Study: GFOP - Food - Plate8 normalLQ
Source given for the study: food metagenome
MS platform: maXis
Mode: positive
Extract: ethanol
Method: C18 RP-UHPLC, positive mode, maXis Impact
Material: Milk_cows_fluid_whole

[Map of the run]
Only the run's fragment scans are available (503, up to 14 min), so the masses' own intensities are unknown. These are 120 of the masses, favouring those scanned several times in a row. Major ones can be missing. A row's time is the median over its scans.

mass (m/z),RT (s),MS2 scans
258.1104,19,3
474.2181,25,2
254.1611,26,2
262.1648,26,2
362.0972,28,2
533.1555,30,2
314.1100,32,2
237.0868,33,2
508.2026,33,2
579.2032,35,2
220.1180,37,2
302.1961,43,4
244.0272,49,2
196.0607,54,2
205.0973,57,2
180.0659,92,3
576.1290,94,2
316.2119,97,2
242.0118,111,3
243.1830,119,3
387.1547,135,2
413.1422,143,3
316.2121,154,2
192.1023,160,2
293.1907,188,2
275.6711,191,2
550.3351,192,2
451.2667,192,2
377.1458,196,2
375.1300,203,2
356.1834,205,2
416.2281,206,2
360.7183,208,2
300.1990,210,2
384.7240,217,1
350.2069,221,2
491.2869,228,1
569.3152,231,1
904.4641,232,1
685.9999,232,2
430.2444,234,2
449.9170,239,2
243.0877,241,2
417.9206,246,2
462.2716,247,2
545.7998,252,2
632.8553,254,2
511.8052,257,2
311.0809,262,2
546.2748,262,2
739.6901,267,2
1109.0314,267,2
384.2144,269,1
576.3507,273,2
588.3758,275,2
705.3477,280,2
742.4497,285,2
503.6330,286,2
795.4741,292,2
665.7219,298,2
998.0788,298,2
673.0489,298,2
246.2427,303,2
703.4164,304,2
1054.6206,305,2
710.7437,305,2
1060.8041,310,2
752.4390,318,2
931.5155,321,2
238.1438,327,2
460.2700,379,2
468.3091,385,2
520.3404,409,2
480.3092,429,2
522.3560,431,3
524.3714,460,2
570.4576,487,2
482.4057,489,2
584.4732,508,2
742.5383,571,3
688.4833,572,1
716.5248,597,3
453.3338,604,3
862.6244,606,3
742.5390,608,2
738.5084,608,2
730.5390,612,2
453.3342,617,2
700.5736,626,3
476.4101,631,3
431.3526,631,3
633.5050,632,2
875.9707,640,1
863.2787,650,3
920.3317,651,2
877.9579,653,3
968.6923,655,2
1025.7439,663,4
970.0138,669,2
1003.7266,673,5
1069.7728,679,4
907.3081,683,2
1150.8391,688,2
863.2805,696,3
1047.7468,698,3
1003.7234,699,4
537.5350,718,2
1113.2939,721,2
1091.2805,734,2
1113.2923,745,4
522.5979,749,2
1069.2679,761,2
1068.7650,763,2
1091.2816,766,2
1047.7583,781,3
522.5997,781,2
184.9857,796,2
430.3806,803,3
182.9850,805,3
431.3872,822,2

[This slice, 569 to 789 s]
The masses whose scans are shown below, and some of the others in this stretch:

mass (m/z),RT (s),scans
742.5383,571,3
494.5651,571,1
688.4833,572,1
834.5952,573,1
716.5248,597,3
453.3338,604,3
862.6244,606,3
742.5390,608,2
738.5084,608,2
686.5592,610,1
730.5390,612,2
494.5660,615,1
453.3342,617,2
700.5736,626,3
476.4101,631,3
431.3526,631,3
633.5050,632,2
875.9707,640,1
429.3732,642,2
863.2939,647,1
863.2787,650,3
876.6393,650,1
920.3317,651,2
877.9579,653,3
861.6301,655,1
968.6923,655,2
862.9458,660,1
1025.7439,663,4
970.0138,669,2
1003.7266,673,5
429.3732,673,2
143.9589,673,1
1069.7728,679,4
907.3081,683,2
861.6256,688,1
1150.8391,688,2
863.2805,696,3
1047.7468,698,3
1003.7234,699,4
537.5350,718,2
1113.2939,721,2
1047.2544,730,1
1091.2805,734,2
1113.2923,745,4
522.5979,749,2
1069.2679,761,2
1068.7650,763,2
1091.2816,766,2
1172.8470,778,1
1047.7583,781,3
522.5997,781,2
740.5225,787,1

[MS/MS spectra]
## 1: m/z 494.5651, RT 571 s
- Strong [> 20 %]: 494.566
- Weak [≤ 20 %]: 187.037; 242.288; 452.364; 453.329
Best ion formula, uncertain: C34H72N+. This scan alone may not settle the call.

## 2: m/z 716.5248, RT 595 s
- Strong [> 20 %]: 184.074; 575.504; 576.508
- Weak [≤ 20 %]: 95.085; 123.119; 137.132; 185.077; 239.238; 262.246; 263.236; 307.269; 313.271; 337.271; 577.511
Composition C39H75NO8P+; not identified further. Likely class: Glycerophospholipids. This scan alone may not settle the call.

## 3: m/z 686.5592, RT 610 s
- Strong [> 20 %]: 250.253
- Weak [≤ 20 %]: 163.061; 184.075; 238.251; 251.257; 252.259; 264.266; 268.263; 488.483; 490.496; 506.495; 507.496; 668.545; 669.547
Precursor loses C6H12O6 to 506.495. A weak lead: HexCer 33:1;O2, C39H75NO8, [M+H]+.

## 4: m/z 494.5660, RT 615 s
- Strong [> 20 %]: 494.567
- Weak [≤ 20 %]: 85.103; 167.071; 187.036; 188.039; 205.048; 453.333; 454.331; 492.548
Best ion formula, uncertain: C34H72N+. This scan alone may not settle the call.

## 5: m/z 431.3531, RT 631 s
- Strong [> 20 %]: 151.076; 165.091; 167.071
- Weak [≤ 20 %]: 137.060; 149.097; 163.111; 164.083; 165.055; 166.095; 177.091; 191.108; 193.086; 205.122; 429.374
Best ion formula, uncertain: C28H47O3+. This scan alone may not settle the call.
Possible structures for C28H46O3 [M+H]+ (probability):
- CC1=C(C)C2=C(CCC(C)(CCCC(C)CCCC(C)CCCC(C)C)O2)C(=O)C1=O, p=7%
- CC(=CCC1=C(O)C(C)=C(C)C(=O)C1=O)CCCC(C)CCCC(C)CCCC(C)C, p=4%
- Cc1c(O)cc2c(c1C)OC(C)(CCCC(C)CCCC(C)CCCC(C)C)CC2=O, p=3%
- something else, p=86%

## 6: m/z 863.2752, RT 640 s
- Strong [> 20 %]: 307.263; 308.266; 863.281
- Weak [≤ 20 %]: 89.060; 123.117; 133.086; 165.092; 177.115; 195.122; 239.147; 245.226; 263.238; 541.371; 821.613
Fragments with one fitting formula: 165.092 C10H13O2+, 133.086 C6H13O3+. Formula: undetermined. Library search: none.

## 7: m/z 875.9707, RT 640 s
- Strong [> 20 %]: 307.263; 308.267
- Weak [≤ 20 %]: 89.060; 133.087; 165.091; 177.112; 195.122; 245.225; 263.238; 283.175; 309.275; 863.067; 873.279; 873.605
Fragments with one fitting formula: 133.087 C6H13O3+, 89.060 C4H9O2+. Formula: undetermined. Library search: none.

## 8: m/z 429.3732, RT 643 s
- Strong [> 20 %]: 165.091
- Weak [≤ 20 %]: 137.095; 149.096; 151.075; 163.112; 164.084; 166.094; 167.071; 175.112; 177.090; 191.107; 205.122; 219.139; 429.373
Likely formula C29H48O2 ([M+H]+, ion C29H49O2+). Likely class: Prenol lipids.

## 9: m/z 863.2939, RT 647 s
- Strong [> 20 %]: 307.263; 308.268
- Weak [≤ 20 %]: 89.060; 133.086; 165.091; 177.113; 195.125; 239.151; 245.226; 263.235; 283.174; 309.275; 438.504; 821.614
Fragments with one fitting formula: 133.086 C6H13O3+, 89.060 C4H9O2+. Formula: undetermined. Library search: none.

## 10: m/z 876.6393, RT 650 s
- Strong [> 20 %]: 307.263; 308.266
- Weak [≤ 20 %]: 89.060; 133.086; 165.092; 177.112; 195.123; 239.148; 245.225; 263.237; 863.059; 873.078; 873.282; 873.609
Fragments with one fitting formula: 165.092 C10H13O2+, 133.086 C6H13O3+. Formula: undetermined. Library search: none.

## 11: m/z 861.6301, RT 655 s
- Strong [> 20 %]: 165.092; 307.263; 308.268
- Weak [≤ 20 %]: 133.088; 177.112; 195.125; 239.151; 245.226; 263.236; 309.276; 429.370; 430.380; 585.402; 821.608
Fragments with one fitting formula: 165.092 C10H13O2+. Formula: undetermined. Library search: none.

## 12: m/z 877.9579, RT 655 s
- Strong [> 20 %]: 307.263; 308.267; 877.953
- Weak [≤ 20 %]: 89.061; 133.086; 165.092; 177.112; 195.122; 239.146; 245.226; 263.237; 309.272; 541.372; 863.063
Fragments with one fitting formula: 165.092 C10H13O2+, 133.086 C6H13O3+. Formula: undetermined. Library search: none.

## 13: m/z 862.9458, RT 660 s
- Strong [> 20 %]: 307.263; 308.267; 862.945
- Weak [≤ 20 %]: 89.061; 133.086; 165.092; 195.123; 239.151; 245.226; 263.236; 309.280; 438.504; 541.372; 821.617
Fragments with one fitting formula: 165.092 C10H13O2+, 133.086 C6H13O3+. Formula: undetermined. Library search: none.

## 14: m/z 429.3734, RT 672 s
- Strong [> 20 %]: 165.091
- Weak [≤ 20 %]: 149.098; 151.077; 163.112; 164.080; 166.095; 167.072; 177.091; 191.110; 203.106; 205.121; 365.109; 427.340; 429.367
Composition C29H49O2+; not identified further. This scan alone may not settle the call.

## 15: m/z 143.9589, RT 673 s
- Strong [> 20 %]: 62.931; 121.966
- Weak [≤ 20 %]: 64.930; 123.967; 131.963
Likely inorganic or metal-containing ion.

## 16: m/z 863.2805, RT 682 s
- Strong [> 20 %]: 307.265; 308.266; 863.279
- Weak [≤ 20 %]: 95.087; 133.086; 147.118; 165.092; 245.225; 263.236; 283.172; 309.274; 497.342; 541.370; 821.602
Fragments with one fitting formula: 165.092 C10H13O2+, 133.086 C6H13O3+. Formula: undetermined. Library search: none.

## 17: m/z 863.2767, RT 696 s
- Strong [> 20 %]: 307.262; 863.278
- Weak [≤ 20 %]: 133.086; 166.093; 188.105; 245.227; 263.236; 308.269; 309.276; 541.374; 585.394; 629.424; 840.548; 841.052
Fragments with one fitting formula: 133.086 C6H13O3+. Formula: undetermined. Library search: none.

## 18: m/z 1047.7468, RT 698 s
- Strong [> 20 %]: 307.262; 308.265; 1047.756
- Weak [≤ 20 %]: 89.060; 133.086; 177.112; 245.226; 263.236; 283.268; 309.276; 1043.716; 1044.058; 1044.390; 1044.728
Fragments with one fitting formula: 133.086 C6H13O3+, 89.060 C4H9O2+. Formula: undetermined. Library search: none.

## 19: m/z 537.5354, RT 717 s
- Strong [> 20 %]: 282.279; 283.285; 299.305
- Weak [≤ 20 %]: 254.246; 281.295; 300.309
Tentatively N-[2-(hexadecanoylamino)ethyl]hexadecanamide, CCCCCCCCCCCCCCCC(=O)NCCNC(=O)CCCCCCCCCCCCCCC or a related isomer (C34H68N2O2, [M+H]+).

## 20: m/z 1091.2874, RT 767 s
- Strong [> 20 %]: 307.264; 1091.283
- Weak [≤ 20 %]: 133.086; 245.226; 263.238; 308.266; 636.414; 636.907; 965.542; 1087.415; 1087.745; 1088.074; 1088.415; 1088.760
Fragments with one fitting formula: 133.086 C6H13O3+. Formula: undetermined. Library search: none.

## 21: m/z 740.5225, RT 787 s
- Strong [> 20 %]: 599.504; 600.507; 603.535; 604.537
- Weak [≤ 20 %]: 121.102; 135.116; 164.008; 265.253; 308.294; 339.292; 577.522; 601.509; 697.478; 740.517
Precursor loses C2H8NO4P to 599.504. Probably PE 34:1, C39H76NO8P, as [M+Na]+. This ion alone may not settle the call.

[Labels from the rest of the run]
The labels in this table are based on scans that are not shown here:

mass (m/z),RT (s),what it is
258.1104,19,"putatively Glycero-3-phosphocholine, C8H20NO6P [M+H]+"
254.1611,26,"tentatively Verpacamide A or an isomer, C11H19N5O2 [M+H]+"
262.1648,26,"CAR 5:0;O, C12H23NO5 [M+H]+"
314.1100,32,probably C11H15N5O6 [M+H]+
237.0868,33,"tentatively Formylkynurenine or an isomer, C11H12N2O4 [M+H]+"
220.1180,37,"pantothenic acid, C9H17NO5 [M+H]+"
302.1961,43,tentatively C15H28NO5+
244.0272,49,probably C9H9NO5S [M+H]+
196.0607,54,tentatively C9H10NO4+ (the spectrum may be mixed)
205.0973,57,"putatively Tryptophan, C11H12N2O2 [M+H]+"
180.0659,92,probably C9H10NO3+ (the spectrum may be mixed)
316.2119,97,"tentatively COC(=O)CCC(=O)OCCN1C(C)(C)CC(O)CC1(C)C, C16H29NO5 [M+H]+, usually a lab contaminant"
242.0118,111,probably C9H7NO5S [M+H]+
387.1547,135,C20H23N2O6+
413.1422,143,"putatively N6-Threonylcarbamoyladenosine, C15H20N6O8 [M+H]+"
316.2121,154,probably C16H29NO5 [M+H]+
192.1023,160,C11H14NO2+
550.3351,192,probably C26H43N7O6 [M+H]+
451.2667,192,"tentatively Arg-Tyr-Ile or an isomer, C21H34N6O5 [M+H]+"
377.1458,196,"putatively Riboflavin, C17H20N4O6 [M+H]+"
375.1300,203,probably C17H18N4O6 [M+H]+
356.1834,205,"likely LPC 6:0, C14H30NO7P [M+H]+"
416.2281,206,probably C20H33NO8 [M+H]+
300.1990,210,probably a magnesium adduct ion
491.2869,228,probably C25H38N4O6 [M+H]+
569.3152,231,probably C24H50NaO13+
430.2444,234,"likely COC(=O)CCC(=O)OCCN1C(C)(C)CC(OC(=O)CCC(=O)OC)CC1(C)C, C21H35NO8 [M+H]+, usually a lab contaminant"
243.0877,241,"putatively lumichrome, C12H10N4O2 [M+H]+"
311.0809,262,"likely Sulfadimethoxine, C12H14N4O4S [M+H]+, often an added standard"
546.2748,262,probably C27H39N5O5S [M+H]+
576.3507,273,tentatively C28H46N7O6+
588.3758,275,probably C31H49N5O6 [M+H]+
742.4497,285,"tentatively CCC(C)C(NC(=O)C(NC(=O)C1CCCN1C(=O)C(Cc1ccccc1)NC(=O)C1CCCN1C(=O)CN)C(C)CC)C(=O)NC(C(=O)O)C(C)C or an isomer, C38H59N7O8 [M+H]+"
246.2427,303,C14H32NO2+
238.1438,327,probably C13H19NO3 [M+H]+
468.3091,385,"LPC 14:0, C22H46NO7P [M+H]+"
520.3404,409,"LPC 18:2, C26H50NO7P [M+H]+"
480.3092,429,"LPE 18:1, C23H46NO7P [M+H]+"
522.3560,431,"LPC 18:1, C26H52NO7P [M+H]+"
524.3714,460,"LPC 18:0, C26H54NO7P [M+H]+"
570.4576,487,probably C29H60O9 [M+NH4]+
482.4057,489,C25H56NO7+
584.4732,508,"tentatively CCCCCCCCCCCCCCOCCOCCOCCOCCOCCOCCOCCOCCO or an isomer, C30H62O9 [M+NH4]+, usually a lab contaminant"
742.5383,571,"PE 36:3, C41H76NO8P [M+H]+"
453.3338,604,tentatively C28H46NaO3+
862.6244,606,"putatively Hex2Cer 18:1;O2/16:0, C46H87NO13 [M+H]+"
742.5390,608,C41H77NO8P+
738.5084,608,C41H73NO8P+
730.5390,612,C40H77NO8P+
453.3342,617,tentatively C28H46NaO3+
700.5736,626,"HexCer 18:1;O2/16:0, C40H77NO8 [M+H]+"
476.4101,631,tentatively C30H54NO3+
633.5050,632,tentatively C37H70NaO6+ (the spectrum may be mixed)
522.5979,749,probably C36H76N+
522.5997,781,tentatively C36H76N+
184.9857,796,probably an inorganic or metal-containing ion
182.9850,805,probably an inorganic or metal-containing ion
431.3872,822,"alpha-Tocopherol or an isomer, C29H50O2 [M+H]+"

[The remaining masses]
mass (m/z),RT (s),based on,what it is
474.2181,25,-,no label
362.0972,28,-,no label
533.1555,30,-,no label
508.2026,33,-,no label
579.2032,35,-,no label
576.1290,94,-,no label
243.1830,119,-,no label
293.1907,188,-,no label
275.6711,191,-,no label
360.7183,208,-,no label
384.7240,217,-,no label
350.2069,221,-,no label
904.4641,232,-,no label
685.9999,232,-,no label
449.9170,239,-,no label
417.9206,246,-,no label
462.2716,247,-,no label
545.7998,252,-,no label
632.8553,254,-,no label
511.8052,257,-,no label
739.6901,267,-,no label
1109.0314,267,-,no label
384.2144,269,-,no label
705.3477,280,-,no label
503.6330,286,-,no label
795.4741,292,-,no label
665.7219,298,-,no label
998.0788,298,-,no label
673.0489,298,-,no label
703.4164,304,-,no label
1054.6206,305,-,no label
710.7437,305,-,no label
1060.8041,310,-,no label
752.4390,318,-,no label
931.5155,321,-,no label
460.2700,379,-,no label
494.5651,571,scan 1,tentatively C34H72N+
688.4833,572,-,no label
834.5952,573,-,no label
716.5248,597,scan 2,probably C39H75NO8P+
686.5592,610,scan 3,"tentatively HexCer 33:1;O2, C39H75NO8 [M+H]+"
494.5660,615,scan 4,tentatively C34H72N+
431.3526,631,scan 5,tentatively C28H47O3+
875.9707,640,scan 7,no label
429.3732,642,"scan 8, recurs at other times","probably C29H48O2 [M+H]+ (perhaps background, or a peak's tail)"
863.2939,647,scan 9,no label
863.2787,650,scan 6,no label
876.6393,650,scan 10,no label
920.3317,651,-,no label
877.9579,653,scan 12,no label
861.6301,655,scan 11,no label
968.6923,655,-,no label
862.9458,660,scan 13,no label
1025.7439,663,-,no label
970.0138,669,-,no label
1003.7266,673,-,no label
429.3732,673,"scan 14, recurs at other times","probably C29H49O2+ (perhaps background, or a peak's tail)"
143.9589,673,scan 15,probably an inorganic or metal-containing ion
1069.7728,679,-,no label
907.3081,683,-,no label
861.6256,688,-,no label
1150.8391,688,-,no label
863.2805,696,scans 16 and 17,no label
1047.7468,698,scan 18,no label
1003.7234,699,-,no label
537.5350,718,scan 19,"tentatively N-[2-(hexadecanoylamino)ethyl]hexadecanamide or an isomer, C34H68N2O2 [M+H]+, usually a lab contaminant"
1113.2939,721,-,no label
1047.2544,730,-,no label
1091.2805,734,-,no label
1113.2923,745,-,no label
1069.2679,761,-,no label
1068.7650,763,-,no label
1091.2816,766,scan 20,no label
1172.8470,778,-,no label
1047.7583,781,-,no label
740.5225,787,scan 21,"likely PE 34:1, C39H76NO8P [M+Na]+"
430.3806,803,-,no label